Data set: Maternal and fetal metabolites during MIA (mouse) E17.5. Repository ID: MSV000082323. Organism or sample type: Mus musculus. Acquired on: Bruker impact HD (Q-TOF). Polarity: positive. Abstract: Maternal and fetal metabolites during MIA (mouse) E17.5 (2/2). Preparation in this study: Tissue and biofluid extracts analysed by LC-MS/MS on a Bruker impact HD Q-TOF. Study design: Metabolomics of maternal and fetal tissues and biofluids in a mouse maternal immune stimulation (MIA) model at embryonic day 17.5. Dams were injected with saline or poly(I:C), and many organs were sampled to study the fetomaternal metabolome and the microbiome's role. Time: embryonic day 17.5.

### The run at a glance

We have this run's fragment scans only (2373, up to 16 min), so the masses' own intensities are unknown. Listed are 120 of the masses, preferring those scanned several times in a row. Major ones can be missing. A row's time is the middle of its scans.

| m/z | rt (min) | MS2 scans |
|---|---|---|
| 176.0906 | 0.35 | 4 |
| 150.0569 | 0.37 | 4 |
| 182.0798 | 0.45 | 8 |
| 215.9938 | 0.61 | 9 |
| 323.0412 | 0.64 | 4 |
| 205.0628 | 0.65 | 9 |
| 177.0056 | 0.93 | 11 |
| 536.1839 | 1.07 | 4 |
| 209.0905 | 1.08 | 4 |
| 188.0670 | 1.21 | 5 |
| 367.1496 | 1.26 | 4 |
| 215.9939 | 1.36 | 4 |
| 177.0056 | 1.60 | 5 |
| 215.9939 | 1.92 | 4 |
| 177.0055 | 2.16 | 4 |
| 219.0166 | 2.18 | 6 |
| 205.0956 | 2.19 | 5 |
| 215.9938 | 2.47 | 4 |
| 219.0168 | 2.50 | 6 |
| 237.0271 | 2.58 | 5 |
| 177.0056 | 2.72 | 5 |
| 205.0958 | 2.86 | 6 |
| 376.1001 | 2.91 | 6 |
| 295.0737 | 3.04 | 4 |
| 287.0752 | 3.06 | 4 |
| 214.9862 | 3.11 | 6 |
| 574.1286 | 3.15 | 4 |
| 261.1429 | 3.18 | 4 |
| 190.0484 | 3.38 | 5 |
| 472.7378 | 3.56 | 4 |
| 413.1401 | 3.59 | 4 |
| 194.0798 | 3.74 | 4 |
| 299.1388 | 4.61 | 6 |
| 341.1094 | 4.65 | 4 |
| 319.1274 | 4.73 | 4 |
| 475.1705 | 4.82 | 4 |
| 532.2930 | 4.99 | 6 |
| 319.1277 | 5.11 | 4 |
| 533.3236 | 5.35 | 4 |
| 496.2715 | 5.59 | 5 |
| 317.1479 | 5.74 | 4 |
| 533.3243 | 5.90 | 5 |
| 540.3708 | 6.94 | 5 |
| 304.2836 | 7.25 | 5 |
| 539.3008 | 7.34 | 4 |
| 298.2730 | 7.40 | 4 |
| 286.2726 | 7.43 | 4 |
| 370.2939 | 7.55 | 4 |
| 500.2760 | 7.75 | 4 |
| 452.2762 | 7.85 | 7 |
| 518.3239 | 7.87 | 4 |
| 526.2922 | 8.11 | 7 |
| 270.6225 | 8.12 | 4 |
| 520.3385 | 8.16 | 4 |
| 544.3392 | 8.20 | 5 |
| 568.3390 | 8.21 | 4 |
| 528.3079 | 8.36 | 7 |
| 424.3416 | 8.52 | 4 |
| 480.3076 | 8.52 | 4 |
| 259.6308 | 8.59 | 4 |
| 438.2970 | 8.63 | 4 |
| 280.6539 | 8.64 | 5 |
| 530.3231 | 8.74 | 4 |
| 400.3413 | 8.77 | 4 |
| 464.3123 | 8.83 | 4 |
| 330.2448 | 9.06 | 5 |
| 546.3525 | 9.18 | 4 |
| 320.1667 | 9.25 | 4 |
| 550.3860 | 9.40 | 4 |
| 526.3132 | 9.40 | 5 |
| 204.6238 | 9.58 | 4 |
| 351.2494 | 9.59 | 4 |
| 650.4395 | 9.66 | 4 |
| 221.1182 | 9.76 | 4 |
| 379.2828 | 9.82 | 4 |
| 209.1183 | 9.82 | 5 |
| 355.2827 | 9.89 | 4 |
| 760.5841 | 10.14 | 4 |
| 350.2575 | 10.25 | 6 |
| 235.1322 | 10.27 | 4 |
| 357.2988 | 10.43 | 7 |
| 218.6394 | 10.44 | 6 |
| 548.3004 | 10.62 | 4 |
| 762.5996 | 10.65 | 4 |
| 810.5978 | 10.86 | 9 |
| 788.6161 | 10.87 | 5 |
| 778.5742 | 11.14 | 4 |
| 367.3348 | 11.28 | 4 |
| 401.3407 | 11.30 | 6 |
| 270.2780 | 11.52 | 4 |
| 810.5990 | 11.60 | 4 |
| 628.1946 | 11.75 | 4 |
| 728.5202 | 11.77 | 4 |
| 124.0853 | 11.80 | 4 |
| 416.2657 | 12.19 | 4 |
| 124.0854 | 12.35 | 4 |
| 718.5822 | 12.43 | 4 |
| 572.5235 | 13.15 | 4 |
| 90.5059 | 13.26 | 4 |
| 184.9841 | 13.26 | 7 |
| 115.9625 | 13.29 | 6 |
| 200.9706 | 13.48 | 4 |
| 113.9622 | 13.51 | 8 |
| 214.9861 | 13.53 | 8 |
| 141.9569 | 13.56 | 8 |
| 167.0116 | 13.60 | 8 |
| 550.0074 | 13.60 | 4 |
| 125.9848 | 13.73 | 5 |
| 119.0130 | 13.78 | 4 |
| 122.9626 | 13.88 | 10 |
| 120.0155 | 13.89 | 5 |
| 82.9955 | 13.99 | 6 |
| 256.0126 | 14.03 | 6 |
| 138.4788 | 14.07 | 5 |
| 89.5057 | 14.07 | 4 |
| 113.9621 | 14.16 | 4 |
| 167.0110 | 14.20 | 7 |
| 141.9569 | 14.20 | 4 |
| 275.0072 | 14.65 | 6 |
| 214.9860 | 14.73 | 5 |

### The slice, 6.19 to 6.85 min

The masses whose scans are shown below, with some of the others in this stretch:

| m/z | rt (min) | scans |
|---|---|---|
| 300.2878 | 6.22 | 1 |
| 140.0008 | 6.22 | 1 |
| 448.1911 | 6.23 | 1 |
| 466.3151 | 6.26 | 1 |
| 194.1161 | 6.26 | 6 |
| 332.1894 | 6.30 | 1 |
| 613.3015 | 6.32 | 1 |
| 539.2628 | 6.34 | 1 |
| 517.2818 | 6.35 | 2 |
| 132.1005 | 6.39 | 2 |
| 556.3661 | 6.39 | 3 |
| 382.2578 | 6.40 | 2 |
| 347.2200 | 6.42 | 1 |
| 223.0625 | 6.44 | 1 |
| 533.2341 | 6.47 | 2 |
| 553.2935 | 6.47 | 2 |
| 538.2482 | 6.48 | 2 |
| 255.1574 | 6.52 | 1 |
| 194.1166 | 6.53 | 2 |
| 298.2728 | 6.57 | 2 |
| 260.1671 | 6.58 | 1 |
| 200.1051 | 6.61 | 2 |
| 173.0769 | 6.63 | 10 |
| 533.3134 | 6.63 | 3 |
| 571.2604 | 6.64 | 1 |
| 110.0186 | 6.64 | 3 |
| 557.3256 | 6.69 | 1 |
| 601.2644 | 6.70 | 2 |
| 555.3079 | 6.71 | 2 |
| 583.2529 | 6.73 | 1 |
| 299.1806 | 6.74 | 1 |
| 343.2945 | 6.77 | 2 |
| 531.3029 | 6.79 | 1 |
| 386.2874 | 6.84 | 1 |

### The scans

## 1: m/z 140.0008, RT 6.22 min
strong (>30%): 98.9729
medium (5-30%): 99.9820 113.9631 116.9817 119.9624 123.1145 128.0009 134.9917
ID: Likely inorganic or metal-containing ion. Confidence 0.80.

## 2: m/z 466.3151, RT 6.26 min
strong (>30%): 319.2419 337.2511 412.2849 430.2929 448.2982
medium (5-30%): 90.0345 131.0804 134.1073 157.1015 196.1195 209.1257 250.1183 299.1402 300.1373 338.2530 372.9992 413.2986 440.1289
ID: [M+H]+ of C26H43NO6; a weak lead is glycocholic acid, CC(CCC(=O)NCC(=O)O)C1CCC2C3C(O)CC4CC(O)CCC4(C)C3CC(O)C12C or something close to it.

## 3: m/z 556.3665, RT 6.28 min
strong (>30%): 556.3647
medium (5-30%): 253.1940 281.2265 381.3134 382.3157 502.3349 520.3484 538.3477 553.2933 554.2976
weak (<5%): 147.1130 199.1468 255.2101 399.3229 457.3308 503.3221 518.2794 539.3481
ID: Ion formula probably C30H54NO6S+. This scan alone may not settle the call.

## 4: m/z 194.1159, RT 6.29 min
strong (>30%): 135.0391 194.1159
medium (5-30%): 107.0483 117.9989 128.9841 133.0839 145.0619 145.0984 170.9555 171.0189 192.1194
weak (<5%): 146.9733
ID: Ion formula probably C11H16NO2+. This scan alone may not settle the call.

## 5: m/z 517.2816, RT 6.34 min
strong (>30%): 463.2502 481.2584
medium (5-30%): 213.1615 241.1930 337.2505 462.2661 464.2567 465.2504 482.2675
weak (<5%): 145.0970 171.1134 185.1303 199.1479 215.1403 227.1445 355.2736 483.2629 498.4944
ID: C26H45O8S+; most likely C26H44O8S as [M+H]+. No structure assigned. Confidence 0.89. Likely class: Steroids and steroid derivatives.
Peak assignments: 482.2675 = C26H42O6S+•; 481.2584 = C26H41O6S+ (loss of 2 H2O); 465.2504 = C22H41O8S+ (loss of C4H4); 464.2567 = C26H40O5S+•; 463.2502 = C26H39O5S+ (loss of 3 H2O); 337.2505 = C24H33O+; 241.1930 = C18H25+; 213.1615 = C16H21+; 199.1479 = C15H19+; 185.1303 = C14H17+
Candidates for C26H44O8S [M+H]+, with the chance of each: 61% CC(CCC(=O)OCCS(=O)(=O)O)C1CCC2C3C(O)CC4CC(O)CCC4(C)C3CC(O)C12C; 39% something else

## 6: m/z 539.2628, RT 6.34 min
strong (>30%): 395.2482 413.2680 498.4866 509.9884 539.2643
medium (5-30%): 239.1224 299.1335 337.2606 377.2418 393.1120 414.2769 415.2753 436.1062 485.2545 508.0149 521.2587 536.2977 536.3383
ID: Comes out with scan 5, and the two masses fit one molecule, C26H44O8S, as [M+H]+ there and [M+Na]+ here. The ion is then C26H44NaO8S+.

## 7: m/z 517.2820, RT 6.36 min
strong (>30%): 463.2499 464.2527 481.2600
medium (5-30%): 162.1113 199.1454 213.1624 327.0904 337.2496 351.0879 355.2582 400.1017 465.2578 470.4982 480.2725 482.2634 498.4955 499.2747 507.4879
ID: Ion formula probably C26H45O8S+. Confidence 0.79. Likely class: Steroids and steroid derivatives.
Peak assignments: 481.2600 = C26H41O6S+ (loss of 2 H2O); 464.2527 = C26H40O5S+•; 463.2499 = C26H39O5S+ (loss of 3 H2O); 355.2582 = C24H35O2+; 337.2496 = C24H33O+; 213.1624 = C16H21+; 199.1454 = C15H19+
Candidates for C26H44O8S [M+H]+, with the chance of each: 15% CC(CCC(=O)OCCS(=O)(=O)O)C1CCC2C3C(O)CC4CC(O)CCC4(C)C3CC(O)C12C; 85% something else

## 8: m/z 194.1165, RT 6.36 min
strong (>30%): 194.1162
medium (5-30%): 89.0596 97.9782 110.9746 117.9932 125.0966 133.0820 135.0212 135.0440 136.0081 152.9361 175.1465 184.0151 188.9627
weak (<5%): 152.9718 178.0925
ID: Ion formula probably C11H16NO2+.

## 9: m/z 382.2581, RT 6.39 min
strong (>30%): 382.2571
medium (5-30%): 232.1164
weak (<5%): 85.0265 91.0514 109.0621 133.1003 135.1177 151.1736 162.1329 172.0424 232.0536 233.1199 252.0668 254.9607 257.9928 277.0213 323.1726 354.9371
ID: C21H36NO5+; most likely C21H35NO5 as [M+H]+. No structure assigned. This scan alone may not settle the call. Confidence 0.72.
Peak assignments: 382.2571 = C21H36NO5+ precursor; 232.1164 = C10H18NO5+; 133.1003 = C10H13+; 85.0265 = C4H5O2+

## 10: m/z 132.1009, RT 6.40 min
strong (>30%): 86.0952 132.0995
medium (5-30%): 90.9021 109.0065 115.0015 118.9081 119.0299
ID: C6H14NO2+; most likely C6H13NO2 as [M+H]+. No structure assigned. Confidence 0.95. Likely class: Carboxylic acids and derivatives.
Peak assignments: 132.0995 = C6H14NO2+ precursor; 86.0952 = C5H12N+ (loss of CH2O2)
Candidates for C6H13NO2 [M+H]+, with the chance of each: 16% Isoleucine, CCC(C)C(N)C(=O)O; 5% Leucine, CC(C)CC(N)C(=O)O; 79% something else

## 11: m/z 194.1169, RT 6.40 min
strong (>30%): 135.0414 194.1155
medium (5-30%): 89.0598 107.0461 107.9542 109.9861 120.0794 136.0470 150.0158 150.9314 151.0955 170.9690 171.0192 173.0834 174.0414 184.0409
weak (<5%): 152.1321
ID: C11H16NO2+; most likely C11H15NO2 as [M+H]+. No structure assigned.

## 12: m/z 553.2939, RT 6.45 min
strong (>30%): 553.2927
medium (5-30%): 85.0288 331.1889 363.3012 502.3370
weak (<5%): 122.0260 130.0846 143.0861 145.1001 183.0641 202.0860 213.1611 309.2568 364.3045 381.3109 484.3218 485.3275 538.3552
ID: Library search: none. No confident formula. Low-mass fragments fit 145.1001 C11H13+, 85.0288 C4H5O2+.

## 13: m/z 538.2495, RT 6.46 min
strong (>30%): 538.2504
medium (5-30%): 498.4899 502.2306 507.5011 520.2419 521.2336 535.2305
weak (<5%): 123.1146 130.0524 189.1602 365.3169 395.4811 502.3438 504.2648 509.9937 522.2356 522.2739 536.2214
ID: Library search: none. Tentative formulas, best first: C26H42ClNNaO7+ 0.13.

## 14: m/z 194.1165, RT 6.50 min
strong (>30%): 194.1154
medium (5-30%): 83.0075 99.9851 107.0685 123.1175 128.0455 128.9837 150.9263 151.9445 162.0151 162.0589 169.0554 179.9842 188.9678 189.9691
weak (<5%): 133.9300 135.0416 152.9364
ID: Ion formula probably C11H16NO2+.

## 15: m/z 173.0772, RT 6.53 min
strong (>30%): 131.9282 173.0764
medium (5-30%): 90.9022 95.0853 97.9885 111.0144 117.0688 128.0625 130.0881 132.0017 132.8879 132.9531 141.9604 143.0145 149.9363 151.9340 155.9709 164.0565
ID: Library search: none. No confident formula.

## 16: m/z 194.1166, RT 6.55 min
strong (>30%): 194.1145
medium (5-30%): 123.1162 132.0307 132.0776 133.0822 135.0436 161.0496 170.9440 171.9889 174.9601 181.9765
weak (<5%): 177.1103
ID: Composition C11H16NO2+; not identified further.

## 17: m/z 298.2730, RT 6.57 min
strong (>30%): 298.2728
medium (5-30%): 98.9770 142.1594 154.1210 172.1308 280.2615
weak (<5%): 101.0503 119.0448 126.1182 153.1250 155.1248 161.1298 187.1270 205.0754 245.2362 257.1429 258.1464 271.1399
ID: Composition C18H36NO2+; not identified further.

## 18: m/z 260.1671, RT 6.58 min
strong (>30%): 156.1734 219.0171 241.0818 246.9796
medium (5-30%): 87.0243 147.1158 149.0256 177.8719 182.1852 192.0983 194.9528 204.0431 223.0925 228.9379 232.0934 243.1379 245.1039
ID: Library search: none. No confident formula. Low-mass fragments fit 156.1734 C10H22N+.

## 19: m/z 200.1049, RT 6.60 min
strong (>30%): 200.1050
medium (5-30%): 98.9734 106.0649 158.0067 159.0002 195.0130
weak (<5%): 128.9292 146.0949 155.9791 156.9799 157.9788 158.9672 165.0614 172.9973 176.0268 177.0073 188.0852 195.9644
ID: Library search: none. No confident formula. Low-mass fragments fit 146.0949 C10H12N+, 106.0649 C7H8N+.

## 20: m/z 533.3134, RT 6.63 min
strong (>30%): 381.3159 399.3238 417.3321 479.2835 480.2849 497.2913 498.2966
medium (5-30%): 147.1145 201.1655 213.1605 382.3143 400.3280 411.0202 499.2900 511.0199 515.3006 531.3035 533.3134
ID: Composition C27H49O8S+; not identified further. Confidence 1.00. Likely class: Steroids and steroid derivatives.
Peak assignments: 533.3134 = C27H49O8S+ precursor; 515.3006 = C27H47O7S+ (loss of H2O); 497.2913 = C27H45O6S+ (loss of 2 H2O); 399.3238 = C24H47O2S+; 381.3159 = C24H45OS+; 213.1605 = C16H21+; 201.1655 = C12H25S+; 147.1145 = C11H15+

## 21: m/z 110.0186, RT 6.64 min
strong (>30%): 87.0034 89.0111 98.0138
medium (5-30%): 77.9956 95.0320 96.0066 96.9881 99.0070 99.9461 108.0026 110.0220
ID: Likely inorganic or metal-containing ion. This scan alone may not settle the call. Confidence 0.78.

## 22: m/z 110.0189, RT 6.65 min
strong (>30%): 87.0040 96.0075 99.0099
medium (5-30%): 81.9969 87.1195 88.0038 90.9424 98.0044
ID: Likely inorganic or metal-containing ion. This scan alone may not settle the call. Confidence 0.79.

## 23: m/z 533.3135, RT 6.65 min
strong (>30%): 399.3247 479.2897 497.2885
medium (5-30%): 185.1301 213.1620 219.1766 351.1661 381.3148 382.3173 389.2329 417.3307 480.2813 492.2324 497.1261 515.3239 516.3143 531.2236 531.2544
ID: C27H49O8S+; most likely C27H48O8S as [M+H]+. No structure assigned. Confidence 0.72. Likely class: Steroids and steroid derivatives.
Peak assignments: 497.2885 = C27H45O6S+ (loss of 2 H2O); 399.3247 = C24H47O2S+; 389.2329 = C20H37O5S+; 381.3148 = C24H45OS+; 219.1766 = C12H27OS+; 213.1620 = C16H21+; 185.1301 = C14H17+
Candidates for C27H48O8S [M+H]+, with the chance of each: 32% CC(C)C(O)CCC(C)C1CC(OS(=O)(=O)O)C2C3CC(O)C4(O)CC(O)CCC4(C)C3CCC12C; 14% 5b-Cyprinol sulfate, CC(CCCC(CO)COS(=O)(=O)O)C1CCC2C3C(O)CC4CC(O)CCC4(C)C3CC(O)C12C; 6% CC(C)C(CCC(C)C1CC(O)C2C1(C)CCC1C3(C)CCC(O)CC3C(O)CC12O)OS(=O)(=O)O; 5% CC(CCCC(CO)COS(=O)(=O)O)C1CCC2C3C(O)CC4CC(O)CCC4(C)C3C(O)CC12C; 4% CC(C)C(CCC(C)C1CC(O)C2C3CC(O)C4(O)CC(O)CCC4(C)C3CCC12C)OS(=O)(=O)O; 39% something else

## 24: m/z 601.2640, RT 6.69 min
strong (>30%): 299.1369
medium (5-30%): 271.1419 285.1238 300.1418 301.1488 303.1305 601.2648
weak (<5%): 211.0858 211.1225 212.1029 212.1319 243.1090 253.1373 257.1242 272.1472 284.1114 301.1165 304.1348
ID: Composition C33H37N4O7+; not identified further. Confidence 0.95. Likely class: Tetrapyrroles and derivatives.
Peak assignments: 601.2648 = C33H37N4O7+ precursor; 303.1305 = C16H19N2O4+; 301.1488 = C12H21N4O5+; 301.1165 = C16H17N2O4+; 299.1369 = C17H19N2O3+; 271.1419 = C16H19N2O2+

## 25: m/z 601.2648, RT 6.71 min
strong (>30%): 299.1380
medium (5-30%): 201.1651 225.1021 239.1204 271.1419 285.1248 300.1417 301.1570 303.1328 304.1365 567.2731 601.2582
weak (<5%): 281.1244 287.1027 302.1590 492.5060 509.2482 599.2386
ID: Ion formula probably C33H37N4O7+. Confidence 0.57. Likely class: Tetrapyrroles and derivatives.
Peak assignments: 601.2582 = C33H37N4O7+ precursor; 303.1328 = C16H19N2O4+; 302.1590 = C14H24NO6+; 301.1570 = C22H21O+; 299.1380 = C17H19N2O3+; 285.1248 = C21H17O+; 271.1419 = C16H19N2O2+; 239.1204 = C8H19N2O6+; 225.1021 = C14H13N2O+

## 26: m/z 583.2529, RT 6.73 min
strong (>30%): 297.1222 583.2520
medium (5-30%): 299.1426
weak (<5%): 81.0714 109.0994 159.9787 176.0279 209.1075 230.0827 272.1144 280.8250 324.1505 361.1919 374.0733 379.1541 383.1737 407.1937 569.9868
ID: C33H35N4O6+; most likely C33H34N4O6 as [M+H]+. No structure assigned. Confidence 0.76.
Peak assignments: 583.2520 = C33H35N4O6+ precursor; 407.1937 = C24H27N2O4+; 379.1541 = C24H19N4O+; 374.0733 = C20H12N3O5+; 361.1919 = C28H25+; 324.1505 = C15H22N3O5+; 299.1426 = C22H19O+; 297.1222 = C17H17N2O3+; 272.1144 = C18H14N3+; 176.0279 = C4H6N3O5+; 109.0994 = C8H13+
Candidates for C33H34N4O6 [M+H]+, with the chance of each: 15% C=CC1=C(C)C(=O)NC1=Cc1[nH]c(Cc2[nH]c3c(c2CCC(=O)O)C(C)C2=C(C=C)C(=O)NC2=C3)c(CCC(=O)O)c1C; 85% something else

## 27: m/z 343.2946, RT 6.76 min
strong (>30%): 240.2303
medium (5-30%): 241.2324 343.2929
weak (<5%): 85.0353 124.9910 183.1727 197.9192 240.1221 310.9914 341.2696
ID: Composition C19H39N2O3+; not identified further. Confidence 1.00. Likely class: Carboxylic acids and derivatives.
Peak assignments: 343.2929 = C19H39N2O3+ precursor; 240.2303 = C15H30NO+

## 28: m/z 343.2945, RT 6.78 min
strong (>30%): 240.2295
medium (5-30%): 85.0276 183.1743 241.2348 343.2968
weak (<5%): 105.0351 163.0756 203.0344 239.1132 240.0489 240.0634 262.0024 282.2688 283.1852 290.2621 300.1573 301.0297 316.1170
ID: Composition C19H39N2O3+; not identified further. Confidence 0.98. Likely class: Carboxylic acids and derivatives. This scan alone may not settle the call.
Peak assignments: 240.2295 = C15H30NO+; 85.0276 = C4H5O2+

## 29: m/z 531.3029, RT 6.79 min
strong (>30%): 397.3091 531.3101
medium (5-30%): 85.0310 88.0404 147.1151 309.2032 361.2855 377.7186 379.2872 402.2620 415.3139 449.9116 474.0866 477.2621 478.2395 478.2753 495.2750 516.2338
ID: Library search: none. No confident formula. Low-mass fragments fit 147.1151 C11H15+.

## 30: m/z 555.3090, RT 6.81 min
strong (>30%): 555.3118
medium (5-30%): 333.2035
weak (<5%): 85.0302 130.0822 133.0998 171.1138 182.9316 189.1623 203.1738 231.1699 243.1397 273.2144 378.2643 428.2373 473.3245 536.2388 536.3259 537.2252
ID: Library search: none. No confident formula. Low-mass fragments fit 133.0998 C10H13+.

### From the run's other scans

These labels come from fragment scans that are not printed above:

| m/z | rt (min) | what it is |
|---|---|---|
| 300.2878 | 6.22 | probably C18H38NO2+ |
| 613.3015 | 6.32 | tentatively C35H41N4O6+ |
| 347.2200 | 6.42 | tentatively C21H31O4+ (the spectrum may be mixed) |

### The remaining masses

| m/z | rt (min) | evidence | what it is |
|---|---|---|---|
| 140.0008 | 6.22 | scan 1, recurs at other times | probably an inorganic or metal-containing ion (perhaps background, or a peak's tail) |
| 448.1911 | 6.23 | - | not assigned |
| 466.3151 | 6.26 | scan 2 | tentatively glycocholic acid or an isomer, C26H43NO6 [M+H]+ |
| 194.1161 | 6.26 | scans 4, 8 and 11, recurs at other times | probably C11H15NO2 [M+H]+ (perhaps background, or a peak's tail) |
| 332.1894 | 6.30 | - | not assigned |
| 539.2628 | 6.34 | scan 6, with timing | probably [M+Na]+ of the molecule that gives 517.2818 (C26H44O8S) |
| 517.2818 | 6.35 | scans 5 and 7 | probably C26H44O8S [M+H]+ |
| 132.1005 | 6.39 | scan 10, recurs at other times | probably C6H13NO2 [M+H]+ (perhaps background, or a peak's tail) |
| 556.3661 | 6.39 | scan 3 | tentatively C30H54NO6S+ |
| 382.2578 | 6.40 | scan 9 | probably C21H35NO5 [M+H]+ |
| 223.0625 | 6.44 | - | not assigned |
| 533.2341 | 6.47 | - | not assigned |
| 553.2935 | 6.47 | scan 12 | not assigned |
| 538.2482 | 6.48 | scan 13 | not assigned |
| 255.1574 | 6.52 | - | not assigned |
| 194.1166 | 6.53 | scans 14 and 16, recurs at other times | tentatively C11H16NO2+ (perhaps background, or a peak's tail) |
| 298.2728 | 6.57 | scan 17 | probably C18H36NO2+ |
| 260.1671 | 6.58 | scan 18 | not assigned |
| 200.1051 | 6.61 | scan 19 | not assigned |
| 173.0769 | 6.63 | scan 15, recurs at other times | not assigned (perhaps background, or a peak's tail) |
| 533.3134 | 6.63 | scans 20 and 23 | probably C27H48O8S [M+H]+ |
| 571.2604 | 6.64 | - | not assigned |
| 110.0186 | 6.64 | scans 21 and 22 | probably an inorganic or metal-containing ion |
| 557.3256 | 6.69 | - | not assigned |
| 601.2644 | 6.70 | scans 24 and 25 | C33H37N4O7+ |
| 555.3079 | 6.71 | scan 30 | not assigned |
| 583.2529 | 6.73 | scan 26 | probably C33H34N4O6 [M+H]+ |
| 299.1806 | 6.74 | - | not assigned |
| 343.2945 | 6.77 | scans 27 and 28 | C19H39N2O3+ |
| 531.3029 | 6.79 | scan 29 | not assigned |
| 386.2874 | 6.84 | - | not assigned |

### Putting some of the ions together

- At 6.35 min, 2 masses probably come from one molecule, C26H44O8S: 517.2818 [M+H]+ and 539.2628 [M+Na]+.